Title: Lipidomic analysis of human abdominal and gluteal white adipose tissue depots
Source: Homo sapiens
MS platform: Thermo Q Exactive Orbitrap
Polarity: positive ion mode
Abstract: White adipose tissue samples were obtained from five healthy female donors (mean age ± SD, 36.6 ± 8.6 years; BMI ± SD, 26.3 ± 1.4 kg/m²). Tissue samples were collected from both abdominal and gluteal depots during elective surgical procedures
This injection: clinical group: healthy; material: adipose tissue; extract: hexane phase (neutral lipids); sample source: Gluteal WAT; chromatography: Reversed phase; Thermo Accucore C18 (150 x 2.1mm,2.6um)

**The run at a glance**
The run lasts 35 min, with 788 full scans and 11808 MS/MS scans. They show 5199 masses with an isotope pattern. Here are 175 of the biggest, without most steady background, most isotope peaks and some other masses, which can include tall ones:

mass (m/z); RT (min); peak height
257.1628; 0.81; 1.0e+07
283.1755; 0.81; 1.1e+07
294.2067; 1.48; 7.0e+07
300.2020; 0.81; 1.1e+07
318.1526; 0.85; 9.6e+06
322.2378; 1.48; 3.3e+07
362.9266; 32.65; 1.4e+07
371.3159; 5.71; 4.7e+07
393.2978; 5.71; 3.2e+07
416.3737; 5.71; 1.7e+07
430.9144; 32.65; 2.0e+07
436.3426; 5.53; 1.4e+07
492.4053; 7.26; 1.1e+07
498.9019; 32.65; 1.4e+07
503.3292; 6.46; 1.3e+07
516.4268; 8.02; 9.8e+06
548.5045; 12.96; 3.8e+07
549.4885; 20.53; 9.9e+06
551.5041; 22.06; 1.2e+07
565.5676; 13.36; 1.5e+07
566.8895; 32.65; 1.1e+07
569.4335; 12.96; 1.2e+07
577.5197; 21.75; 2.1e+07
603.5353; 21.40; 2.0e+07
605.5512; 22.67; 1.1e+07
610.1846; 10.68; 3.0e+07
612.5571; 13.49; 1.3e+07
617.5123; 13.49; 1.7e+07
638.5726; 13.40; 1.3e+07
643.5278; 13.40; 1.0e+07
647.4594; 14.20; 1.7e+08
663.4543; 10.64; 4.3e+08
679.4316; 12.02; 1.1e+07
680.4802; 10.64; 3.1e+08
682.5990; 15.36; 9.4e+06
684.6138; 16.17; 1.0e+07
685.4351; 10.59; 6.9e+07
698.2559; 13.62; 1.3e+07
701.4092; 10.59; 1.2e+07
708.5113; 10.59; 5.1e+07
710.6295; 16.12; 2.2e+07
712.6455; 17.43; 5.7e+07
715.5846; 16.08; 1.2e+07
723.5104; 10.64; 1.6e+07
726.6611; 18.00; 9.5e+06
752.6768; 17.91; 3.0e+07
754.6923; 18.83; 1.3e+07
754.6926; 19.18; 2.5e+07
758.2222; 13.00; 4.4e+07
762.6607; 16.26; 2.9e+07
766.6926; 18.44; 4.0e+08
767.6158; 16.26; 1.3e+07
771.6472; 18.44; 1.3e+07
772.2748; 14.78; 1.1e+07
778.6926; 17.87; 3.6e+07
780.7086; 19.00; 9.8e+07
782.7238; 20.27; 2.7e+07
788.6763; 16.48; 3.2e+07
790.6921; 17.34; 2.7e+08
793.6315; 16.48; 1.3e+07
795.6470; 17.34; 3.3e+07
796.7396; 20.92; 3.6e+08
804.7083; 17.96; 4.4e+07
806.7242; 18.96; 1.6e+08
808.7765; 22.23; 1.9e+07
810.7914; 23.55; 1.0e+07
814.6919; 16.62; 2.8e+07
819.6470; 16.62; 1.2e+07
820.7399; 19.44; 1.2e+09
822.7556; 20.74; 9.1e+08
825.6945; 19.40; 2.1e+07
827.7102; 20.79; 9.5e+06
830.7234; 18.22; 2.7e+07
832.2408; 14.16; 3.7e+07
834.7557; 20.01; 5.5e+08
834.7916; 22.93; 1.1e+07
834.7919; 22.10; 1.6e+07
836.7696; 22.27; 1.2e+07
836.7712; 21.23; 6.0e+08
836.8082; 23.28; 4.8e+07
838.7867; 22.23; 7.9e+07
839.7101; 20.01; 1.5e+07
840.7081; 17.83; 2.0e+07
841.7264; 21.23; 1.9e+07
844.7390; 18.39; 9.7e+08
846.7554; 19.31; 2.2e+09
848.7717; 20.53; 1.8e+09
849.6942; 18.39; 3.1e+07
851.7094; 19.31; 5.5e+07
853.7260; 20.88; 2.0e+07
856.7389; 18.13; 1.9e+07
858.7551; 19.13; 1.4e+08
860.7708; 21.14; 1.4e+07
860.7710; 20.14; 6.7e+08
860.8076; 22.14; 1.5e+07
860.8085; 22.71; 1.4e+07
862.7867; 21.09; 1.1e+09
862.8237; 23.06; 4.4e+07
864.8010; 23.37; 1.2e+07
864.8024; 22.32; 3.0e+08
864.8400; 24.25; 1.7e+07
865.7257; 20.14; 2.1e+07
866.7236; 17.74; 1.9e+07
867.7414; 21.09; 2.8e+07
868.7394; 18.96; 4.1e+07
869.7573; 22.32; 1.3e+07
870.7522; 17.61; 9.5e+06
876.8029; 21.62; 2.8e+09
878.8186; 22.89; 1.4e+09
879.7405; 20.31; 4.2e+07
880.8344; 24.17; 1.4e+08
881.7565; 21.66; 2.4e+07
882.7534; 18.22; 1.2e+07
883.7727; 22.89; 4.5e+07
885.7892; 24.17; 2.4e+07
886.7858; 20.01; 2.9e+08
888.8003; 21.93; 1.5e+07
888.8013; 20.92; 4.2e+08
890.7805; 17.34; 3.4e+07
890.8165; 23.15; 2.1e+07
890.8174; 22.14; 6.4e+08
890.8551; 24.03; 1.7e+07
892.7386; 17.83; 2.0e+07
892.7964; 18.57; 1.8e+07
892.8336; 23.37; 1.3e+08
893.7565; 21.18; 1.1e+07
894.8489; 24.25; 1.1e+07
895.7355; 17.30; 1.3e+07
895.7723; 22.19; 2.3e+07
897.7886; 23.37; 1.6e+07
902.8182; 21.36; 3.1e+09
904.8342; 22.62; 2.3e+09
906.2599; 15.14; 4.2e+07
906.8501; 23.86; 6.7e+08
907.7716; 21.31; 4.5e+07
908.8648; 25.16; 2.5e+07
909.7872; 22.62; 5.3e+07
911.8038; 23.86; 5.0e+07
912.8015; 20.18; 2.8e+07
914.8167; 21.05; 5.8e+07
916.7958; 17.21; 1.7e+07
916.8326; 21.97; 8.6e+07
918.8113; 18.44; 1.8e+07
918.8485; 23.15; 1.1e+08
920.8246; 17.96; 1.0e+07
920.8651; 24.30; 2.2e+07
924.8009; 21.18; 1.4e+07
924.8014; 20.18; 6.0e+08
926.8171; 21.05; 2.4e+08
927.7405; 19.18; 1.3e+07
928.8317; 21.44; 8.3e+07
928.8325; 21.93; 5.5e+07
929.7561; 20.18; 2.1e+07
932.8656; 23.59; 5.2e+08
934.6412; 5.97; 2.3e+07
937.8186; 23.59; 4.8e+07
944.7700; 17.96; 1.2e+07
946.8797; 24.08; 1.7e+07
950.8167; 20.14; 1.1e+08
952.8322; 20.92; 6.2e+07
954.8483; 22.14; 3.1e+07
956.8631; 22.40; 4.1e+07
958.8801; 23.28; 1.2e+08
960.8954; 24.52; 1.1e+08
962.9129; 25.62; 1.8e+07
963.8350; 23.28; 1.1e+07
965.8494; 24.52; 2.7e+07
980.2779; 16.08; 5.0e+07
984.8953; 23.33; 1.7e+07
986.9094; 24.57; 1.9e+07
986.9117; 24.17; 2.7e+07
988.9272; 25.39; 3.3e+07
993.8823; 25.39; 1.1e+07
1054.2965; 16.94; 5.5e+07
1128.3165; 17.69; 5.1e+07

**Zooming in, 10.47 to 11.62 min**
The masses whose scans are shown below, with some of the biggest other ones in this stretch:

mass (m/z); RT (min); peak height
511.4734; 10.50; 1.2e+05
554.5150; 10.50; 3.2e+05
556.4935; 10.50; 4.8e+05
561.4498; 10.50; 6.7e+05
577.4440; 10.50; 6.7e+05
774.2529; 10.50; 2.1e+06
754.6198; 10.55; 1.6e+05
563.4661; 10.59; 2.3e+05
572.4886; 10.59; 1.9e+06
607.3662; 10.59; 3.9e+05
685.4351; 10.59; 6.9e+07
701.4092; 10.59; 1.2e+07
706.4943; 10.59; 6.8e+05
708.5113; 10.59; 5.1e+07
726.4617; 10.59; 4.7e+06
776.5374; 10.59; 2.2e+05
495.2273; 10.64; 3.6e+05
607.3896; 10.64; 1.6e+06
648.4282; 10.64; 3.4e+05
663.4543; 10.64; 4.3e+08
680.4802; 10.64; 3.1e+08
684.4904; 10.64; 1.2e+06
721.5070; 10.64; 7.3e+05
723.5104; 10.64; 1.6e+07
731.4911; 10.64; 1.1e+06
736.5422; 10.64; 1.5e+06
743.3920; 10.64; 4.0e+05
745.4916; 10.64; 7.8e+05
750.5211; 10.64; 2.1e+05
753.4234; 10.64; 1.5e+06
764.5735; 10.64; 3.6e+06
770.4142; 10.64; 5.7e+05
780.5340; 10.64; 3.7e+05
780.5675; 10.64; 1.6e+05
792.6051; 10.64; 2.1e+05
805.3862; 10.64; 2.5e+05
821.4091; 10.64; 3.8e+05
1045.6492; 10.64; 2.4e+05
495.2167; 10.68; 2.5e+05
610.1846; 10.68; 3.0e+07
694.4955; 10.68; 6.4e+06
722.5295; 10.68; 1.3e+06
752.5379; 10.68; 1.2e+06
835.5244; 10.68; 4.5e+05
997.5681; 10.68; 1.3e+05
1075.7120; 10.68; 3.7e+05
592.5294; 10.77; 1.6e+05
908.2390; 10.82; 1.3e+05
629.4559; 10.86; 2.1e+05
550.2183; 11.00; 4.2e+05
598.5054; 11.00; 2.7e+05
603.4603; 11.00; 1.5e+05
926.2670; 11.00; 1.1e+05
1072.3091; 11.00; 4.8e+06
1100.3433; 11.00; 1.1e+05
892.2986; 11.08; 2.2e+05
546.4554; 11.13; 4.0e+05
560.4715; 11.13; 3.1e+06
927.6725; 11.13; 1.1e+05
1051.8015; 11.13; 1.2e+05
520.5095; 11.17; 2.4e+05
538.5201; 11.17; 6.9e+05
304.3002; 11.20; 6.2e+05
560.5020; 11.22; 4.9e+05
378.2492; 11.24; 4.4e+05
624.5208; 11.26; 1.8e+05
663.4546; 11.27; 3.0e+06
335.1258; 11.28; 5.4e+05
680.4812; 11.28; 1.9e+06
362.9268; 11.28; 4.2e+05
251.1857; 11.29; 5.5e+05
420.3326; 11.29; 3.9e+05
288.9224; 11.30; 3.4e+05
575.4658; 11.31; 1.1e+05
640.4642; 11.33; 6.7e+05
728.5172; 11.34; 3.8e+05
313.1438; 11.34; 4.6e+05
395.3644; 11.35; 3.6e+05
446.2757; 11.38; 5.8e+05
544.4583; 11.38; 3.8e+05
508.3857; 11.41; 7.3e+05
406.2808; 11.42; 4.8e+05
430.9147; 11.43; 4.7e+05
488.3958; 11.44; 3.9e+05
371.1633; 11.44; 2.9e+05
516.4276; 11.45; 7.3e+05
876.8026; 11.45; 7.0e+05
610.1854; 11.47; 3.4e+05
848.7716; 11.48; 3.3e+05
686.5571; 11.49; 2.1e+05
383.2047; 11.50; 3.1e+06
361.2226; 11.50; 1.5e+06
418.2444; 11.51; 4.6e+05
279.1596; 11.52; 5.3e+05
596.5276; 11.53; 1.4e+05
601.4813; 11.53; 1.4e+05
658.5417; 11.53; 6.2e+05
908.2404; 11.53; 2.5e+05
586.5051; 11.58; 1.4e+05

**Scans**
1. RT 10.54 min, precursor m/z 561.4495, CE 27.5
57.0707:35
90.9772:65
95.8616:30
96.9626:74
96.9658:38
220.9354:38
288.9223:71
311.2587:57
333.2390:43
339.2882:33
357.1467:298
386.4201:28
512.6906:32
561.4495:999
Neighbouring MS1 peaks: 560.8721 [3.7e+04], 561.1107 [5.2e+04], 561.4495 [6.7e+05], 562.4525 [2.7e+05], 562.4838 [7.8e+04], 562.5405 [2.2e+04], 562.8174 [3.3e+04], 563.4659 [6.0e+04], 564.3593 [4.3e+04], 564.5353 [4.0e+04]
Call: Tentative composition C33H62NaO5+. A better scan would help confirm this.

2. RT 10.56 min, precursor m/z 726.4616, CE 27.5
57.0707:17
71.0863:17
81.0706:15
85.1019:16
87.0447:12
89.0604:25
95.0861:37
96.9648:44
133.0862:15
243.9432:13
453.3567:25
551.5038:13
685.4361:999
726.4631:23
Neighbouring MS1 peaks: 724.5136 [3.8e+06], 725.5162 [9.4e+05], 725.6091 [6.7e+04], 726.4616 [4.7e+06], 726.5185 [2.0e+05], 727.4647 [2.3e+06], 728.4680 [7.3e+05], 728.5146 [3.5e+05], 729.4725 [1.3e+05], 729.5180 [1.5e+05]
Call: Tentative formulas, best first: C39H68NO9S+, score 0.09.

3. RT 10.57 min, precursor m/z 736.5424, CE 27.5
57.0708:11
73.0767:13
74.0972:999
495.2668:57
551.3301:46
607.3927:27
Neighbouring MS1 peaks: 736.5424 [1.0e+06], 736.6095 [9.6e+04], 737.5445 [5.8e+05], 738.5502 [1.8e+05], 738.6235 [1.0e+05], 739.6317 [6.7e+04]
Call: Tentative formulas, best first: C48H70N3O3+, score 0.55. Top candidate: [M+H]+ of C48H69N3O3. If C48H70N3O3+: assigned ions: 551.3301 C36H43N2O3+, 495.2668 C32H35N2O3+, 74.0972 C4H12N+.

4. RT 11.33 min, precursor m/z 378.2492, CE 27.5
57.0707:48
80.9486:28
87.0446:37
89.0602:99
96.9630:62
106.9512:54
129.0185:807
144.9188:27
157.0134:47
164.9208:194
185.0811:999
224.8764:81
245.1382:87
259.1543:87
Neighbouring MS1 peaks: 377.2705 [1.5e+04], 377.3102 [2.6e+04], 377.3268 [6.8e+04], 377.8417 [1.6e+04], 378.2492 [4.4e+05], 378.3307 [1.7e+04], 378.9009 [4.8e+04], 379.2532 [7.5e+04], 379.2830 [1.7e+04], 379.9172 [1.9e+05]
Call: Likely Tributyl citrate, CCCCOC(=O)CC(O)(CC(=O)OCCCC)C(=O)OCCCC (C18H32O7, [M+NH4]+). (p = 0.72). Likely class: Carboxylic acids and derivatives.
Peaks:
- 57.0707 = C4H9+
- 89.0602 = C4H9O2+
- 129.0185 = C5H5O4+
- 157.0134 = C6H5O5+
- 185.0811 = C9H13O4+
- 259.1543 = C13H23O5+
Structure candidates for C18H32O7 [M+NH4]+, most likely first:
- Tributyl citrate, CCCCOC(=O)CC(O)(CC(=O)OCCCC)C(=O)OCCCC 0.72
- tris(2-methylpropyl) 2-hydroxypropane-1,2,3-tricarboxylate, CC(C)COC(=O)CC(O)(CC(=O)OCC(C)C)C(=O)OCC(C)C 0.05
- dibutyl 2-(1-butylperoxyethenyl)-2-hydroxybutanedioate, C=C(OOCCCC)C(O)(CC(=O)OCCCC)C(=O)OCCCC 0.03
- other 0.20

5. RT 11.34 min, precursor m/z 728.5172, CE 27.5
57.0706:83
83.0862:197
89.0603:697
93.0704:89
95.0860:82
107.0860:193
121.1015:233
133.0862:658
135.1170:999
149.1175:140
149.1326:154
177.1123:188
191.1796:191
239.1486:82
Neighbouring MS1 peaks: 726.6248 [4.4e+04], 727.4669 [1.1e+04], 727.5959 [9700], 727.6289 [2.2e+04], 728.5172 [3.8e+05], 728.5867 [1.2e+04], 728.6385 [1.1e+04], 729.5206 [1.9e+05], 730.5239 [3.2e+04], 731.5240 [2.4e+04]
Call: Tentative composition C36H74NO13+. The call may need more than this one scan. (p = 0.81).
Peaks:
- 57.0706 = C4H9+
- 83.0862 = C6H11+
- 89.0603 = C4H9O2+
- 93.0704 = C7H9+
- 95.0860 = C7H11+
- 107.0860 = C8H11+
- 133.0862 = C6H13O3+
- 149.1175 = C7H17O3+
- 149.1326 = C11H17+
- 177.1123 = C8H17O4+
- 191.1796 = C14H23+
Structure candidates for C36H70O13 [M+NH4]+, most likely first:
- CCCCCCCCCC(=O)OCCOCCOCCOCCOCCOCCOCCOCCOCCOCCOC(=O)CCCCC 0.12
- CCCCC(CC)C(=O)OCCOCCOCCOCCOCCOCCOCCOCCOCCOCCOC(=O)C(CC)CCCC 0.08
- CCCCCCCC(=O)OCCOCCOCCOCCOCCOCCOCCOCCOCCOCCOC(=O)C(CC)CCCC 0.04
- other 0.76

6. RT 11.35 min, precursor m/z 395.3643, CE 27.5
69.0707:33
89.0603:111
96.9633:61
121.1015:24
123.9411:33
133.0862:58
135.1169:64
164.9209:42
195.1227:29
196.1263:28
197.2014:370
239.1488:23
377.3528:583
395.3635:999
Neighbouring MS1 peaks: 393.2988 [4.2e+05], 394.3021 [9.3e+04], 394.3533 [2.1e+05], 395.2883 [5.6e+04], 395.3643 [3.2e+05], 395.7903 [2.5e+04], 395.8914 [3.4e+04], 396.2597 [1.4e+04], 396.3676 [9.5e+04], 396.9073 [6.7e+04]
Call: Tentative composition C24H47N2O2+.

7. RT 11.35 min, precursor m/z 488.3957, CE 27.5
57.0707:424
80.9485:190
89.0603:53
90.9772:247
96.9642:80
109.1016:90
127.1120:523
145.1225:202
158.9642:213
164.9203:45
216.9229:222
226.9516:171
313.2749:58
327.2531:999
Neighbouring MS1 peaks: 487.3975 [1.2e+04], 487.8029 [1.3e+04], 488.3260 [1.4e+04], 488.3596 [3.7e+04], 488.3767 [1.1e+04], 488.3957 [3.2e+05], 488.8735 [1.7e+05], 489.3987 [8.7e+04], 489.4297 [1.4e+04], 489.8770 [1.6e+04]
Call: Ion formula C27H54NO6+; adduct and structure open.

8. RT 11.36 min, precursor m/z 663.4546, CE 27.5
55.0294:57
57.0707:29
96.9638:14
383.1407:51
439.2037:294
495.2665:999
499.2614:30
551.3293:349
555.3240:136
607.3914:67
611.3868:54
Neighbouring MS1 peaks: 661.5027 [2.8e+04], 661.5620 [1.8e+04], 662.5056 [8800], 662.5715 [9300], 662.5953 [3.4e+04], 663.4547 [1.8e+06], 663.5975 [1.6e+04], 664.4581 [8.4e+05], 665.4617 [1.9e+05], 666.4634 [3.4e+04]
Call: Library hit: Tris(2,4-di-tert-butylphenyl)phosphate; C42H63O4P; [M+H]+; CC(C)(C)c1ccc(OP(=O)(Oc2ccc(C(C)(C)C)cc2C(C)(C)C)Oc2ccc(C(C)(C)C)cc2C(C)(C)C)c(C(C)(C)C)c1. Stereochemistry is not determined. Belongs to Organic acids and derivatives / Organic phosphoric acids and derivatives.
Peaks:
- 439.2037 = C26H32O4P+
- 495.2665 = C30H40O4P+
- 551.3293 = C34H48O4P+

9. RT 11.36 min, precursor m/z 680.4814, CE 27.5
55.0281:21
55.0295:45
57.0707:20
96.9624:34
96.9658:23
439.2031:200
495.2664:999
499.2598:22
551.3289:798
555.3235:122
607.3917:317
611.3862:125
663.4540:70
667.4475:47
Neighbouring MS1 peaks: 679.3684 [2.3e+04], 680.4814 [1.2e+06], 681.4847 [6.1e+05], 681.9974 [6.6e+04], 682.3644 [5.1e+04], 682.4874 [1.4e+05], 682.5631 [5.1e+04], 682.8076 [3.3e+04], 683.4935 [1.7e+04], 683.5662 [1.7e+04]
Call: Tentatively Tris(2,4-di-tert-butylphenyl)phosphate, CC(C)(C)c1ccc(OP(=O)(Oc2ccc(C(C)(C)C)cc2C(C)(C)C)Oc2ccc(C(C)(C)C)cc2C(C)(C)C)c(C(C)(C)C)c1 or a related isomer (C42H63O4P, [M+NH4]+). (p = 0.64). Likely class: Organic phosphoric acids and derivatives.
Peaks:
- 495.2664 = C30H40O4P+
- 551.3289 = C34H48O4P+
- 607.3917 = C38H56O4P+ loss of C4H11N
Structure candidates for C42H63O4P [M+NH4]+, most likely first:
- Tris(2,4-di-tert-butylphenyl)phosphate, CC(C)(C)c1ccc(OP(=O)(Oc2ccc(C(C)(C)C)cc2C(C)(C)C)Oc2ccc(C(C)(C)C)cc2C(C)(C)C)c(C(C)(C)C)c1 0.41
- other 0.59

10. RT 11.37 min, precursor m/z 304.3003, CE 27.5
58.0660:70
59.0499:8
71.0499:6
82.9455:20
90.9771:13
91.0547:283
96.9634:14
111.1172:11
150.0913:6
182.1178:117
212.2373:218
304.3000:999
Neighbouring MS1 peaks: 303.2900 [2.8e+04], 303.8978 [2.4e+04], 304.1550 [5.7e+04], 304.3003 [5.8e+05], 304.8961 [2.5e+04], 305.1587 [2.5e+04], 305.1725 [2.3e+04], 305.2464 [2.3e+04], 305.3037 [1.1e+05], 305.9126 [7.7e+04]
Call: Benzododecinium, CCCCCCCCCCCC[N+](C)(C)Cc1ccccc1 or a close isomer (C21H38N, [M]+). (p = 0.99). Likely class: Benzene and substituted derivatives.
Peaks:
- 58.0660 = C3H8N+
- 91.0547 = C7H7+
- 212.2373 = C14H30N+ loss of C7H8
- 304.3000 = C21H38N+ (precursor)

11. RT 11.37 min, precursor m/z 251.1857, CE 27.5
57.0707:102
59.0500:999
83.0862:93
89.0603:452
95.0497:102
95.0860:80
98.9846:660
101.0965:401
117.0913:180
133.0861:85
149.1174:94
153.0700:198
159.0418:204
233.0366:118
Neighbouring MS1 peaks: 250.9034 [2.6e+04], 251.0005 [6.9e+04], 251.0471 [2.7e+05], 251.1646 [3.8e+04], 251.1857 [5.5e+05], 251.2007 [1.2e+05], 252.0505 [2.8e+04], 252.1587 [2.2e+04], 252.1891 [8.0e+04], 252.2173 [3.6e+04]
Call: C12H27O5+; most likely C12H26O5 as [M+H]+. No structure assigned. (p = 0.97).
Peaks:
- 57.0707 = C4H9+
- 59.0500 = C3H7O+
- 83.0862 = C6H11+
- 89.0603 = C4H9O2+
- 95.0497 = C6H7O+
- 95.0860 = C7H11+
- 101.0965 = C6H13O+
- 117.0913 = C6H13O2+
- 133.0861 = C6H13O3+
- 149.1174 = C7H17O3+

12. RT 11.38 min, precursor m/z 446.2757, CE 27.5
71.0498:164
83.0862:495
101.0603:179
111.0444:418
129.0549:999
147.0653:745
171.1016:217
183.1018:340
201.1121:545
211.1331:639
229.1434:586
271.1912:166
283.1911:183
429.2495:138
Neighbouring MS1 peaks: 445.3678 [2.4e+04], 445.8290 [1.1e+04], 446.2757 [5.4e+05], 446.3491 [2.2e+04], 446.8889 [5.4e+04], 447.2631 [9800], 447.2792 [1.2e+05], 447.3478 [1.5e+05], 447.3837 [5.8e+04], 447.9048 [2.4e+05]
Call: C22H40NO8+; most likely C22H36O8 as [M+NH4]+. No structure assigned. (p = 0.91).
Peaks:
- 71.0498 = C4H7O+
- 83.0862 = C6H11+
- 101.0603 = C5H9O2+
- 111.0444 = C6H7O2+
- 129.0549 = C6H9O3+
- 147.0653 = C6H11O4+
- 171.1016 = C9H15O3+
- 183.1018 = C10H15O3+
- 201.1121 = C10H17O4+
- 211.1331 = C12H19O3+
- 271.1912 = C15H27O4+
- 283.1911 = C16H27O4+
- 429.2495 = C22H37O8+ loss of NH3
Structure candidates for C22H36O8 [M+NH4]+, most likely first:
- O=C1CCCCC(=O)OCCCCOC(=O)CCCCC(=O)OCCCCCCO1 (in silico) 0.09
- CC1(C)COC(=O)CCCCC(=O)OCC(C)(C)COC(=O)CCCCC(=O)OC1 0.04
- O=C1CCCCCCC(=O)OCCCCOC(=O)CCCCC(=O)OCCCCO1 (in silico) 0.03
- other 0.84

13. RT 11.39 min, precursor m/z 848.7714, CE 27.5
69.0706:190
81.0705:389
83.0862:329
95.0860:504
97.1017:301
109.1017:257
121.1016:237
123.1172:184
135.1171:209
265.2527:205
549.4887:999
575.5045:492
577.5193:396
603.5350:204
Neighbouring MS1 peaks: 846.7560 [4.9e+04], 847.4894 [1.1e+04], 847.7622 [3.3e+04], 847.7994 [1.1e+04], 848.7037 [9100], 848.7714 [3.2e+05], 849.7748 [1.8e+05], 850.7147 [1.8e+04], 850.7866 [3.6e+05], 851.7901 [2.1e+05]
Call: [M+NH4]+ of TG 50:2, C53H98O6 (rule-based lipid annotation). Sum composition; the individual chains are not resolved.
Peaks:
- 69.0706 = C5H9+
- 81.0705 = C6H9+
- 83.0862 = C6H11+
- 95.0860 = C7H11+
- 97.1017 = C7H13+
- 109.1017 = C8H13+
- 549.4887 = C35H65O4+
- 575.5045 = C37H67O4+

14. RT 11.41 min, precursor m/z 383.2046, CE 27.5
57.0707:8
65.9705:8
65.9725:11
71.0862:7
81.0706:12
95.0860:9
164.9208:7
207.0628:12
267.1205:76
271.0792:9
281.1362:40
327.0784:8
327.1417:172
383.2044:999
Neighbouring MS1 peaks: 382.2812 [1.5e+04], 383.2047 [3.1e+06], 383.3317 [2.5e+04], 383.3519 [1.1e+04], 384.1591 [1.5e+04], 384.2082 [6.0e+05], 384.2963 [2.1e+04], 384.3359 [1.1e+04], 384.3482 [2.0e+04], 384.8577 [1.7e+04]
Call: Likely Tributyl citrate, CCCCOC(=O)CC(O)(CC(=O)OCCCC)C(=O)OCCCC (C18H32O7, [M+Na]+). (p = 0.89). Likely class: Carboxylic acids and derivatives.
Peaks:
- 57.0707 = C4H9+
- 81.0706 = C6H9+
- 95.0860 = C7H11+
- 207.0628 = C9H12NaO4+
- 271.0792 = C10H16NaO7+
- 281.1362 = C13H22NaO5+
- 327.1417 = C14H24NaO7+ loss of C4H8
- 383.2044 = C18H32NaO7+ (precursor)
Structure candidates for C18H32O7 [M+Na]+, most likely first:
- Tributyl citrate, CCCCOC(=O)CC(O)(CC(=O)OCCCC)C(=O)OCCCC 0.89
- tris(2-methylpropyl) 2-hydroxypropane-1,2,3-tricarboxylate, CC(C)COC(=O)CC(O)(CC(=O)OCC(C)C)C(=O)OCC(C)C 0.06
- other 0.05

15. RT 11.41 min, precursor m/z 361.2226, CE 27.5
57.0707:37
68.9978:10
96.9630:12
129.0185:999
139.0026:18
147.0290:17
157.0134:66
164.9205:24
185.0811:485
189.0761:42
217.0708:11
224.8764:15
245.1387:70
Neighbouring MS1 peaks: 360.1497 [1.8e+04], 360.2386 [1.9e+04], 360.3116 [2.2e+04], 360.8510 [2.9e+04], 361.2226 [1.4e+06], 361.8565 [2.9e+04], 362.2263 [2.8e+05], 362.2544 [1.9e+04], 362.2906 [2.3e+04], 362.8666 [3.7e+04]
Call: Level 2: Tributyl citrate | C18H32O7 | [M+H]+ | CCCCOC(=O)CC(O)(CC(=O)OCCCC)C(=O)OCCCC. (Organic acids and derivatives / Carboxylic acids and derivatives).
Peaks:
- 57.0707 = C4H9+
- 68.9978 = C3HO2+
- 129.0185 = C5H5O4+
- 157.0134 = C6H5O5+
- 185.0811 = C9H13O4+

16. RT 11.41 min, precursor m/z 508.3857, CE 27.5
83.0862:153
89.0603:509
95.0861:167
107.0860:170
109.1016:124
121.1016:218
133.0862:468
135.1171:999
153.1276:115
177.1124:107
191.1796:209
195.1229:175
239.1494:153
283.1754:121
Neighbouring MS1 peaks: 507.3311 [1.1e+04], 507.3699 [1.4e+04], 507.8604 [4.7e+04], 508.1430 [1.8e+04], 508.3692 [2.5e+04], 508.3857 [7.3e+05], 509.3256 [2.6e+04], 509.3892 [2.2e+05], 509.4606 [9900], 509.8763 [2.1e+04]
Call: C26H54NO8+; most likely C26H50O8 as [M+NH4]+. No structure assigned. (p = 0.78).
Peaks:
- 83.0862 = C6H11+
- 89.0603 = C4H9O2+
- 95.0861 = C7H11+
- 107.0860 = C8H11+
- 109.1016 = C8H13+
- 133.0862 = C6H13O3+
- 153.1276 = C10H17O+
- 177.1124 = C8H17O4+
- 191.1796 = C14H23+
- 195.1229 = C8H19O5+
- 239.1494 = C10H23O6+
- 283.1754 = C12H27O7+

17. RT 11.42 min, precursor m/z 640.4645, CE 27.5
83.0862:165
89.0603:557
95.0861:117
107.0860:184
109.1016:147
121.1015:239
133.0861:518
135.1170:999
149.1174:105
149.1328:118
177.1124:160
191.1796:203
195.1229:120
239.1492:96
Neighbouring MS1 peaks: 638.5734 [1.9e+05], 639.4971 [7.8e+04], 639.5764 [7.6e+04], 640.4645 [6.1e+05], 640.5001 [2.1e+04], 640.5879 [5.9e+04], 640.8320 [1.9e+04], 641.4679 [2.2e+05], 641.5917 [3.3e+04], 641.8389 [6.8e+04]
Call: Tentative composition C32H66NO11+. The call may need more than this one scan. (p = 0.79).
Peaks:
- 83.0862 = C6H11+
- 89.0603 = C4H9O2+
- 95.0861 = C7H11+
- 107.0860 = C8H11+
- 109.1016 = C8H13+
- 133.0861 = C6H13O3+
- 149.1174 = C7H17O3+
- 149.1328 = C11H17+
- 177.1124 = C8H17O4+
- 191.1796 = C14H23+
- 195.1229 = C8H19O5+
- 239.1492 = C10H23O6+

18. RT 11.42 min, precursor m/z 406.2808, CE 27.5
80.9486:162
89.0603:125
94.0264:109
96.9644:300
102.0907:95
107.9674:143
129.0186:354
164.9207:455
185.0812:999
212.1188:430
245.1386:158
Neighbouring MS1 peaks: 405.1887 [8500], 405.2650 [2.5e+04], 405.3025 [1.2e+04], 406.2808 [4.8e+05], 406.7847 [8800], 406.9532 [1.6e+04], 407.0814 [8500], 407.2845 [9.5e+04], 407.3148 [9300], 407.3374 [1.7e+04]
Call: C20H40NO7+; most likely C20H36O7 as [M+NH4]+. No structure assigned. (p = 0.94). Likely class: Carboxylic acids and derivatives.
Peaks:
- 89.0603 = C4H9O2+
- 129.0186 = C5H5O4+
- 185.0812 = C9H13O4+
- 245.1386 = C12H21O5+
Structure candidates for C20H36O7 [M+NH4]+, most likely first:
- CCCCCCOC(=O)C(O)(CC(=O)OCCCC)CC(=O)OCCCC 0.20
- CCCCCCOC(=O)CC(O)(CC(=O)OCCCC)C(=O)OCCCC (in silico) 0.12
- other 0.68

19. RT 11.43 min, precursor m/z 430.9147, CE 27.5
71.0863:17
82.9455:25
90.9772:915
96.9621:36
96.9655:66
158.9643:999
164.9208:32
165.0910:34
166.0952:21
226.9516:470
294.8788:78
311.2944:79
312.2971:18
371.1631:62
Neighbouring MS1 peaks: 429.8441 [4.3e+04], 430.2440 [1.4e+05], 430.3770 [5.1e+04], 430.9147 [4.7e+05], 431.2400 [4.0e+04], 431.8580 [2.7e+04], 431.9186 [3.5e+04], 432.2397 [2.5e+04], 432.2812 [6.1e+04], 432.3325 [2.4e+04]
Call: Reads as salt cluster ion. (p = 0.84)

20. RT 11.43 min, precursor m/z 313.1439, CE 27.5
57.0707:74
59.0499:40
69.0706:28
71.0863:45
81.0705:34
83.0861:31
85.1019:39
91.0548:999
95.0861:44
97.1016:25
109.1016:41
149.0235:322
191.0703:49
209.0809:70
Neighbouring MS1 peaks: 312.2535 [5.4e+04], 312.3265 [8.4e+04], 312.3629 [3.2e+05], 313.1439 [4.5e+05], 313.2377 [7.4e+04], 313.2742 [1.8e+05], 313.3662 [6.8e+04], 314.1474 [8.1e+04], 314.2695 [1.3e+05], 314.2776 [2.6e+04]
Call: Benzyl butyl phthalate, CCCCOC(=O)c1ccccc1C(=O)OCc1ccccc1 or a close isomer (C19H20O4, [M+H]+). (p = 0.90). Likely class: Benzene and substituted derivatives.
Peaks:
- 57.0707 = C4H9+
- 59.0499 = C3H7O+
- 71.0863 = C5H11+
- 91.0548 = C7H7+
- 95.0861 = C7H11+
- 109.1016 = C8H13+
- 149.0235 = C8H5O3+
- 191.0703 = C11H11O3+
- 209.0809 = C11H13O4+

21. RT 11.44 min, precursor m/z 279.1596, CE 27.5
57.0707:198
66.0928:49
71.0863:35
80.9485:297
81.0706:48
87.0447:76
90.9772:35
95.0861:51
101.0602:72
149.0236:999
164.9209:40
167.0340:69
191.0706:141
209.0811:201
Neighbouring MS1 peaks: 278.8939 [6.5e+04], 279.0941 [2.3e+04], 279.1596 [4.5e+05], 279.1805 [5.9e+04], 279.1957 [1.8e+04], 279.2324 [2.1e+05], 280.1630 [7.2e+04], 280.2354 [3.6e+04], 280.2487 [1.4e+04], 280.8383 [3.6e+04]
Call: C16H23O4+; most likely C16H22O4 as [M+H]+. No structure assigned. (p = 0.96). Likely class: Benzene and substituted derivatives.
Peaks:
- 57.0707 = C4H9+
- 81.0706 = C6H9+
- 87.0447 = C4H7O2+
- 95.0861 = C7H11+
- 101.0602 = C5H9O2+
- 149.0236 = C8H5O3+
- 167.0340 = C8H7O4+
- 191.0706 = C11H11O3+ loss of C5H12O
- 209.0811 = C11H13O4+ loss of C5H10
Structure candidates for C16H22O4 [M+H]+, most likely first:
- 2-O-pentan-2-yl 1-O-propyl benzene-1,2-dicarboxylate, CCCOC(=O)c1ccccc1C(=O)OC(C)CCC 0.06
- Dibutyl phthalate, CCCCOC(=O)c1ccccc1C(=O)OCCCC 0.04
- Diisobutyl phthalate, CC(C)COC(=O)c1ccccc1C(=O)OCC(C)C 0.03
- other 0.87

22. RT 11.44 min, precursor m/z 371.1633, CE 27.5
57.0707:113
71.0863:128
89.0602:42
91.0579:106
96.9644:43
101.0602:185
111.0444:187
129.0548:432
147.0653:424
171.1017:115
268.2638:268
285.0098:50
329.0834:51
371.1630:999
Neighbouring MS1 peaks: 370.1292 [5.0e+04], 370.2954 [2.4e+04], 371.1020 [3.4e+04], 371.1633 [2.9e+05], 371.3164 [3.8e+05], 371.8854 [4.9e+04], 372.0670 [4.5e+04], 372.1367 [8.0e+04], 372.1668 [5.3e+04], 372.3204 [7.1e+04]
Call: Fragments with one fitting formula: 129.0548 C6H9O3+, 111.0444 C6H7O2+, 101.0602 C5H9O2+, 89.0602 C4H9O2+, 71.0863 C5H11+, 57.0707 C4H9+. The spectrum may be mixed.

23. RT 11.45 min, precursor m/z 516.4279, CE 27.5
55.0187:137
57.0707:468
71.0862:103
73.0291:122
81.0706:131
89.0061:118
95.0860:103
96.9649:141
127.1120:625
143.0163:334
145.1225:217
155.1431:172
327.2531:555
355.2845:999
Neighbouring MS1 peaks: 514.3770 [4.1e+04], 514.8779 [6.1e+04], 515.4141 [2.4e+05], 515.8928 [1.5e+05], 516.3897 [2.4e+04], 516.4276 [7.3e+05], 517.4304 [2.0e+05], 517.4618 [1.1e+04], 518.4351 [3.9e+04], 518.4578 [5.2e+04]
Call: Ion formula C29H58NO6+; adduct and structure open.

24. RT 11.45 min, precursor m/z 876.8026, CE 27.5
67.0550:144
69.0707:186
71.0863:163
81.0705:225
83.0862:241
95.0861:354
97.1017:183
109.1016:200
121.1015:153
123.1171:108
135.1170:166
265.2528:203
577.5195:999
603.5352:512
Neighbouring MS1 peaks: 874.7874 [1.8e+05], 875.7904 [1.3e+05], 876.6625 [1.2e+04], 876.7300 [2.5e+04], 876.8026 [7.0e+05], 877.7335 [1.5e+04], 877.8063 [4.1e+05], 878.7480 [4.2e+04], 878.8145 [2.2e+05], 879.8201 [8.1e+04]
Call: Lipid: TG 52:2 (C55H102O6, [M+NH4]+). Only the total of carbons and double bonds is known.
Peaks:
- 67.0550 = C5H7+
- 69.0707 = C5H9+
- 71.0863 = C5H11+
- 81.0705 = C6H9+
- 83.0862 = C6H11+
- 95.0861 = C7H11+
- 97.1017 = C7H13+
- 109.1016 = C8H13+
- 265.2528 = C18H33O+
- 577.5195 = C37H69O4+
- 603.5352 = C39H71O4+

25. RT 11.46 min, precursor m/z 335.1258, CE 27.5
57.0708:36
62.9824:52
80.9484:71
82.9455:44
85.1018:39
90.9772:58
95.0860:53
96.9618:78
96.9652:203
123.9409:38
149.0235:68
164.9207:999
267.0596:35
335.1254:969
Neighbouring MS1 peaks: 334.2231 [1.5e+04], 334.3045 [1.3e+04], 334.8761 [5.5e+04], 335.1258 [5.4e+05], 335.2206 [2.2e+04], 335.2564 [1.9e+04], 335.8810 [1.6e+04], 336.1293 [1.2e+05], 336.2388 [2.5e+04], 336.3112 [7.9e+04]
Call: Ion formula C19H20NaO4+; adduct and structure open. This ion alone may not settle the call. Much of the strong signal is not assigned to this ion.

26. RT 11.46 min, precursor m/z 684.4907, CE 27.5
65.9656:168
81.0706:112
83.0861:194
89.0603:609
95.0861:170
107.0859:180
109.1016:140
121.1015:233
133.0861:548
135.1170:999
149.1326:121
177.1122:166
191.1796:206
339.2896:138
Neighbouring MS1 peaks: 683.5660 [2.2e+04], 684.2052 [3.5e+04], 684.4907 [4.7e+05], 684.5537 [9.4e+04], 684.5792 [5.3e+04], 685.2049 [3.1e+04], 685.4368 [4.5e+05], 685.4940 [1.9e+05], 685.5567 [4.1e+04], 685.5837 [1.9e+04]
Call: Tentative composition C34H70NO12+. (p = 0.70).
Peaks:
- 81.0706 = C6H9+
- 83.0861 = C6H11+
- 89.0603 = C4H9O2+
- 95.0861 = C7H11+
- 107.0859 = C8H11+
- 109.1016 = C8H13+
- 133.0861 = C6H13O3+
- 149.1326 = C11H17+
- 177.1122 = C8H17O4+
- 191.1796 = C14H23+
- 339.2896 = C21H39O3+
Structure candidates for C34H66O12 [M+NH4]+, most likely first:
- CC(C)CC(C)(C#CC(C)(CC(C)C)OCCOCCOCCOCCOCCO)OCCOCCOCCOCCOCCO 0.35
- other 0.65

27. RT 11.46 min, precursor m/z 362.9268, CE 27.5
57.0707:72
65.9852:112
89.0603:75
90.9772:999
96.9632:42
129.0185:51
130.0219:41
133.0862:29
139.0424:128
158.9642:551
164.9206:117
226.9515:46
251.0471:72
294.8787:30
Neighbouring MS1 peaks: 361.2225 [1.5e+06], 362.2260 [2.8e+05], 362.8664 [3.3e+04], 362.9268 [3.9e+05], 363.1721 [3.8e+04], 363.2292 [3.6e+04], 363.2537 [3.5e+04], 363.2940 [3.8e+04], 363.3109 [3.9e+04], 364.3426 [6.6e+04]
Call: Reads as salt cluster ion. (p = 0.94)

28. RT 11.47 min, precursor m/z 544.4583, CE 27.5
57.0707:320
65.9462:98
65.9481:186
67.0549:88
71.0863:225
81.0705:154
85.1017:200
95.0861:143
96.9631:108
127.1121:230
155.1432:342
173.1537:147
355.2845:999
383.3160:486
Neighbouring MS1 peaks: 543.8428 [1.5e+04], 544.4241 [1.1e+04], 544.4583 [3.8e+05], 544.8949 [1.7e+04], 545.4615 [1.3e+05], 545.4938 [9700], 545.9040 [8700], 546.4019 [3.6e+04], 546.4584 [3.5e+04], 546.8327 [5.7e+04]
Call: C31H62NO6+; most likely C31H58O6 as [M+NH4]+. No structure assigned. (p = 0.96). Likely class: Glycerolipids.
Peaks:
- 57.0707 = C4H9+
- 67.0549 = C5H7+
- 71.0863 = C5H11+
- 81.0705 = C6H9+
- 85.1017 = C6H13+
- 95.0861 = C7H11+
- 127.1121 = C8H15O+
- 155.1432 = C10H19O+
- 173.1537 = C10H21O2+
- 355.2845 = C21H39O4+
- 383.3160 = C23H43O4+

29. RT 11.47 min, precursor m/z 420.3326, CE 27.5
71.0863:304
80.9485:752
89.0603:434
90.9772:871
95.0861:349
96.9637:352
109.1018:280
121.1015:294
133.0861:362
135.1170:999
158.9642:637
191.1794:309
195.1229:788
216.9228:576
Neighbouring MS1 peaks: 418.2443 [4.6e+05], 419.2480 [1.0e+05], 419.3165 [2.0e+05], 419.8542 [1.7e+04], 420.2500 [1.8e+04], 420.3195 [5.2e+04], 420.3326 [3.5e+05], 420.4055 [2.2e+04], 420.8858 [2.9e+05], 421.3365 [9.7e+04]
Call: Tentative composition C22H46NO6+. (p = 0.62).
Peaks:
- 71.0863 = C5H11+
- 95.0861 = C7H11+
- 109.1018 = C8H13+
- 191.1794 = C14H23+
- 195.1229 = C8H19O5+

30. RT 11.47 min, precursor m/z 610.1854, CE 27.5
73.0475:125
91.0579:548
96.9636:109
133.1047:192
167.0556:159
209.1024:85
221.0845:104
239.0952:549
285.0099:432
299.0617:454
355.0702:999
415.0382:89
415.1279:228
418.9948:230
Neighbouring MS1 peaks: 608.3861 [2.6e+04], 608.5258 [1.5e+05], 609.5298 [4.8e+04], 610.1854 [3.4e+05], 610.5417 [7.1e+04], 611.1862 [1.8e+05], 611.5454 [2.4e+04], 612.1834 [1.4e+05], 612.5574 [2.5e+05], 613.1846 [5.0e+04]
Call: Reads as siloxane background ion. (p = 0.95)

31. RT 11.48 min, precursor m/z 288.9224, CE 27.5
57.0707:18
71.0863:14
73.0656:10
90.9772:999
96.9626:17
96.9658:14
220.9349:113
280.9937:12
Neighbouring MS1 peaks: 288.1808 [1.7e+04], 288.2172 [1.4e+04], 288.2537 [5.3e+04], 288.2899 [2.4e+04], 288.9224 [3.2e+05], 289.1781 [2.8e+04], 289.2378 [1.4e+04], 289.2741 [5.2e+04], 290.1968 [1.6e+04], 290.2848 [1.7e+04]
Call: Reads as inorganic or metal-containing ion. (p = 0.80)

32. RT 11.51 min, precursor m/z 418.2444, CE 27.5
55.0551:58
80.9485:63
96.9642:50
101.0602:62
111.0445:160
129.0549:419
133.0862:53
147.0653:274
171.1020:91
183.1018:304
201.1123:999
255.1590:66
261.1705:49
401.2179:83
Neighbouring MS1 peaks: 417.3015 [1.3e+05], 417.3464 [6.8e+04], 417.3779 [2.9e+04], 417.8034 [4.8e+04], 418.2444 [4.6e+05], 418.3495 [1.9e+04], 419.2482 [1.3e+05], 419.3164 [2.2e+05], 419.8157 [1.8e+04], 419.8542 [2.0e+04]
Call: Ion formula C20H36NO8+; adduct and structure open. (p = 1.00).
Peaks:
- 55.0551 = C4H7+
- 101.0602 = C5H9O2+
- 111.0445 = C6H7O2+
- 129.0549 = C6H9O3+
- 133.0862 = C6H13O3+
- 147.0653 = C6H11O4+
- 171.1020 = C9H15O3+
- 183.1018 = C10H15O3+
- 201.1123 = C10H17O4+
- 261.1705 = C13H25O5+
- 401.2179 = C20H33O8+ loss of NH3

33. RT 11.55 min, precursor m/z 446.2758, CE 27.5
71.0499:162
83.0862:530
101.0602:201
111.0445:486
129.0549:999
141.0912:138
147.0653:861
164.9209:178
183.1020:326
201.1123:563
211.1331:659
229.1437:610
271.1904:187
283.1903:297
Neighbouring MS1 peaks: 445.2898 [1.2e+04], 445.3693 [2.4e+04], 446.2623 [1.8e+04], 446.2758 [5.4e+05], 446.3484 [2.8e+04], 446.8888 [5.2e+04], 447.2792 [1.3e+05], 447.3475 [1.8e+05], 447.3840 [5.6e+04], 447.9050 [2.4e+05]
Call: C22H40NO8+; most likely C22H36O8 as [M+NH4]+. No structure assigned. (p = 0.92).
Peaks:
- 71.0499 = C4H7O+
- 83.0862 = C6H11+
- 101.0602 = C5H9O2+
- 111.0445 = C6H7O2+
- 129.0549 = C6H9O3+
- 141.0912 = C8H13O2+
- 147.0653 = C6H11O4+
- 183.1020 = C10H15O3+
- 201.1123 = C10H17O4+
- 211.1331 = C12H19O3+
- 229.1437 = C12H21O4+
Structure candidates for C22H36O8 [M+NH4]+, most likely first:
- O=C1CCCCC(=O)OCCCCOC(=O)CCCCC(=O)OCCCCCCO1 (in silico) 0.09
- CC1(C)COC(=O)CCCCC(=O)OCC(C)(C)COC(=O)CCCCC(=O)OC1 0.04
- O=C1CCCCCCC(=O)OCCCCOC(=O)CCCCC(=O)OCCCCO1 (in silico) 0.03
- other 0.84

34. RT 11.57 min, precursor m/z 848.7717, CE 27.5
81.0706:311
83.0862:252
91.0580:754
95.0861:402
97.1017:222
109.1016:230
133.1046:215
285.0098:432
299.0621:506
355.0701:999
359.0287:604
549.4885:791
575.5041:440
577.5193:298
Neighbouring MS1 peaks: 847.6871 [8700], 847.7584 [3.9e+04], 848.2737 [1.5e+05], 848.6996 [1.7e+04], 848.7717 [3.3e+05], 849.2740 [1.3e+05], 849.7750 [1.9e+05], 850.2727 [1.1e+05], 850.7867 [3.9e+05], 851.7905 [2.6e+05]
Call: triacylglycerol; TG 50:2; C53H98O6; [M+NH4]+. Only the total of carbons and double bonds is known.
Peaks:
- 81.0706 = C6H9+
- 83.0862 = C6H11+
- 95.0861 = C7H11+
- 97.1017 = C7H13+
- 109.1016 = C8H13+
- 549.4885 = C35H65O4+
- 575.5041 = C37H67O4+

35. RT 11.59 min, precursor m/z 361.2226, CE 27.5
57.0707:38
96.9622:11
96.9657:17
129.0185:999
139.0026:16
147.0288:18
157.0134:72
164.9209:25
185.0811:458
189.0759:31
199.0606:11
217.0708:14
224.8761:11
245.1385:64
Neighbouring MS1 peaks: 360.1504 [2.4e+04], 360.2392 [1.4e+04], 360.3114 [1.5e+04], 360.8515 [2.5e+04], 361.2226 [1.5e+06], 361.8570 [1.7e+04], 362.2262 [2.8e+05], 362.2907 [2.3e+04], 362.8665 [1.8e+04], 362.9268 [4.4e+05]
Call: [M+H]+ of Tributyl citrate (C18H32O7); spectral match. CCCCOC(=O)CC(O)(CC(=O)OCCCC)C(=O)OCCCC.
Peaks:
- 57.0707 = C4H9+
- 129.0185 = C5H5O4+
- 157.0134 = C6H5O5+
- 185.0811 = C9H13O4+

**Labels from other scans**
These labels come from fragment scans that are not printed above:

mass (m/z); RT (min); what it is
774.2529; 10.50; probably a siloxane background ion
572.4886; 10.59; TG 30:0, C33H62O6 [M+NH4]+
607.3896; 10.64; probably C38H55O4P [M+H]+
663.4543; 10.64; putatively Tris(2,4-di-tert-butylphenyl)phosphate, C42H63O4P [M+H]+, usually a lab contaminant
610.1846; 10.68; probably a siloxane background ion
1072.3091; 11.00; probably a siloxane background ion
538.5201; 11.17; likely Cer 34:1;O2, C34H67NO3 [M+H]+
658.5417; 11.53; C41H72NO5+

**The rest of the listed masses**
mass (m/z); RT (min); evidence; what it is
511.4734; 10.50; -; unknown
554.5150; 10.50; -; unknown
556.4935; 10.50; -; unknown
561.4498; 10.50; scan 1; tentatively C33H62NaO5+
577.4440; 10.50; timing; probably [M+Na]+ of the molecule that gives 572.4886 (TG 30:0)
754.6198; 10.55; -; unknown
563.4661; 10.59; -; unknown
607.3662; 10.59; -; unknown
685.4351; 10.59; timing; probably [M+Na]+ of the molecule that gives 663.4543 (putatively Tris(2,4-di-tert-butylphenyl)phosphate), usually a lab contaminant
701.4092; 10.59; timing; probably [M+K]+ of the molecule that gives 663.4543 (putatively Tris(2,4-di-tert-butylphenyl)phosphate), usually a lab contaminant
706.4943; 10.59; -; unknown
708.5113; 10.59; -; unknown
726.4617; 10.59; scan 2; unknown
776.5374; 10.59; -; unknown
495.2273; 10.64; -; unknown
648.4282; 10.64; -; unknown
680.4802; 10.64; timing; probably [M+NH4]+ of the molecule that gives 663.4543 (putatively Tris(2,4-di-tert-butylphenyl)phosphate), usually a lab contaminant
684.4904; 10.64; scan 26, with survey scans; probably an isotope peak of 680.4802, and not the ion that its scan alone suggests
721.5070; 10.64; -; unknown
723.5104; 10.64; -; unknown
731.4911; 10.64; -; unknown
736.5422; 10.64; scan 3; unknown
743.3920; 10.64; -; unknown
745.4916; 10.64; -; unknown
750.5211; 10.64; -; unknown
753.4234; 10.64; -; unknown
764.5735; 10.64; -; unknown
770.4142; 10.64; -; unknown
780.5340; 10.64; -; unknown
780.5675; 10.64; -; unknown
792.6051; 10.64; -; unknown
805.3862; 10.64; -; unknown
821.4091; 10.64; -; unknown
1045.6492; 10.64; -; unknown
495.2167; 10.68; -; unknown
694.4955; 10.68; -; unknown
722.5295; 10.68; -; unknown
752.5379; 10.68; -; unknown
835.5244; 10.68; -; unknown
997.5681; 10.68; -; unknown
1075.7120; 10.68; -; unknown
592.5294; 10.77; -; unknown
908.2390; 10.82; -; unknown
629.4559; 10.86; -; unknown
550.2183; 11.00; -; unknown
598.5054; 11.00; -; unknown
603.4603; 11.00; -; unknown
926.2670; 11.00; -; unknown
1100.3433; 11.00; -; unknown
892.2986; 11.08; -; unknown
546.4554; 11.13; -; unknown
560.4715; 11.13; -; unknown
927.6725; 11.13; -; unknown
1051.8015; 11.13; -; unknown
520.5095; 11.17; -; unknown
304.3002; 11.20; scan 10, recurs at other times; Benzododecinium or an isomer, C21H38N [M]+, usually a lab contaminant (perhaps background, or a peak's tail)
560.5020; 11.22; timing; probably [M+Na]+ of the molecule that gives 538.5201 (likely Cer 34:1;O2)
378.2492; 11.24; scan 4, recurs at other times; likely Tributyl citrate, C18H32O7 [M+NH4]+, usually a lab contaminant (perhaps background, or a peak's tail)
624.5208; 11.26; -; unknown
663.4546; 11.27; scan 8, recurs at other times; putatively Tris(2,4-di-tert-butylphenyl)phosphate, C42H63O4P [M+H]+, usually a lab contaminant (perhaps background, or a peak's tail)
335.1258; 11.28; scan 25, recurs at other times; probably C19H20NaO4+ (the spectrum may be mixed) (perhaps background, or a peak's tail)
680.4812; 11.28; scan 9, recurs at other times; tentatively Tris(2,4-di-tert-butylphenyl)phosphate or an isomer, C42H63O4P [M+NH4]+, usually a lab contaminant (perhaps background, or a peak's tail)
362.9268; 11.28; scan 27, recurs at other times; probably a salt cluster ion (perhaps background, or a peak's tail)
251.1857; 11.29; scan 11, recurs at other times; probably C12H26O5 [M+H]+ (perhaps background, or a peak's tail)
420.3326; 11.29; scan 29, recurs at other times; tentatively C22H46NO6+ (perhaps background, or a peak's tail)
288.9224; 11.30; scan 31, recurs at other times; probably an inorganic or metal-containing ion (perhaps background, or a peak's tail)
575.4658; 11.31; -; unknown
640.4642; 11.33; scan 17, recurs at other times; tentatively C32H66NO11+ (perhaps background, or a peak's tail)
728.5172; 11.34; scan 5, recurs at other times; tentatively C36H74NO13+ (perhaps background, or a peak's tail)
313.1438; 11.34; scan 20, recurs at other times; Benzyl butyl phthalate or an isomer, C19H20O4 [M+H]+, usually a lab contaminant (perhaps background, or a peak's tail)
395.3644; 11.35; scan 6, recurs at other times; tentatively C24H47N2O2+ (perhaps background, or a peak's tail)
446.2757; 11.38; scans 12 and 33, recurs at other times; probably C22H36O8 [M+NH4]+ (perhaps background, or a peak's tail)
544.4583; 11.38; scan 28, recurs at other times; probably C31H58O6 [M+NH4]+ (perhaps background, or a peak's tail)
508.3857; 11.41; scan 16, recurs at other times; probably C26H50O8 [M+NH4]+ (perhaps background, or a peak's tail)
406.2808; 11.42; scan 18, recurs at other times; probably C20H36O7 [M+NH4]+ (perhaps background, or a peak's tail)
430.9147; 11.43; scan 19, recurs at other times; probably a salt cluster ion (perhaps background, or a peak's tail)
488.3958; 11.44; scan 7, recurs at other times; probably C27H54NO6+ (perhaps background, or a peak's tail)
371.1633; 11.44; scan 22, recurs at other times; unknown (perhaps background, or a peak's tail)
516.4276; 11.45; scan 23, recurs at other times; probably C29H58NO6+ (perhaps background, or a peak's tail)
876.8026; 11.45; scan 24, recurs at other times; TG 52:2, C55H102O6 [M+NH4]+ (perhaps background, or a peak's tail)
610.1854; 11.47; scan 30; probably a siloxane background ion
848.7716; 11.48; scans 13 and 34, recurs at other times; TG 50:2, C53H98O6 [M+NH4]+ (perhaps background, or a peak's tail)
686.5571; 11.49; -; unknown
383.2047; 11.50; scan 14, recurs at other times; likely Tributyl citrate, C18H32O7 [M+Na]+, usually a lab contaminant (perhaps background, or a peak's tail)
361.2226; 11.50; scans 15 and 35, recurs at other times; putatively Tributyl citrate, C18H32O7 [M+H]+, usually a lab contaminant (perhaps background, or a peak's tail)
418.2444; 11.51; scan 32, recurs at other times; C20H36NO8+ (perhaps background, or a peak's tail)
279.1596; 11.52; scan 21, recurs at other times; probably C16H22O4 [M+H]+ (perhaps background, or a peak's tail)
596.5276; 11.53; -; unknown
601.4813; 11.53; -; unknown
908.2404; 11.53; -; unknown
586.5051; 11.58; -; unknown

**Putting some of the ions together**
- At 10.59 min, 2 masses probably come from one molecule, TG 30:0 (C33H62O6): 572.4886 [M+NH4]+ and 577.4440 [M+Na]+.
- At 10.64 min, 4 masses probably come from one molecule, putatively Tris(2,4-di-tert-butylphenyl)phosphate (C42H63O4P), usually a lab contaminant: 663.4543 [M+H]+, 685.4351 [M+Na]+, 680.4802 [M+NH4]+ and 701.4092 [M+K]+.
- At 11.17 min, 2 masses probably come from one molecule, likely Cer 34:1;O2 (C34H67NO3): 538.5201 [M+H]+ and 560.5020 [M+Na]+.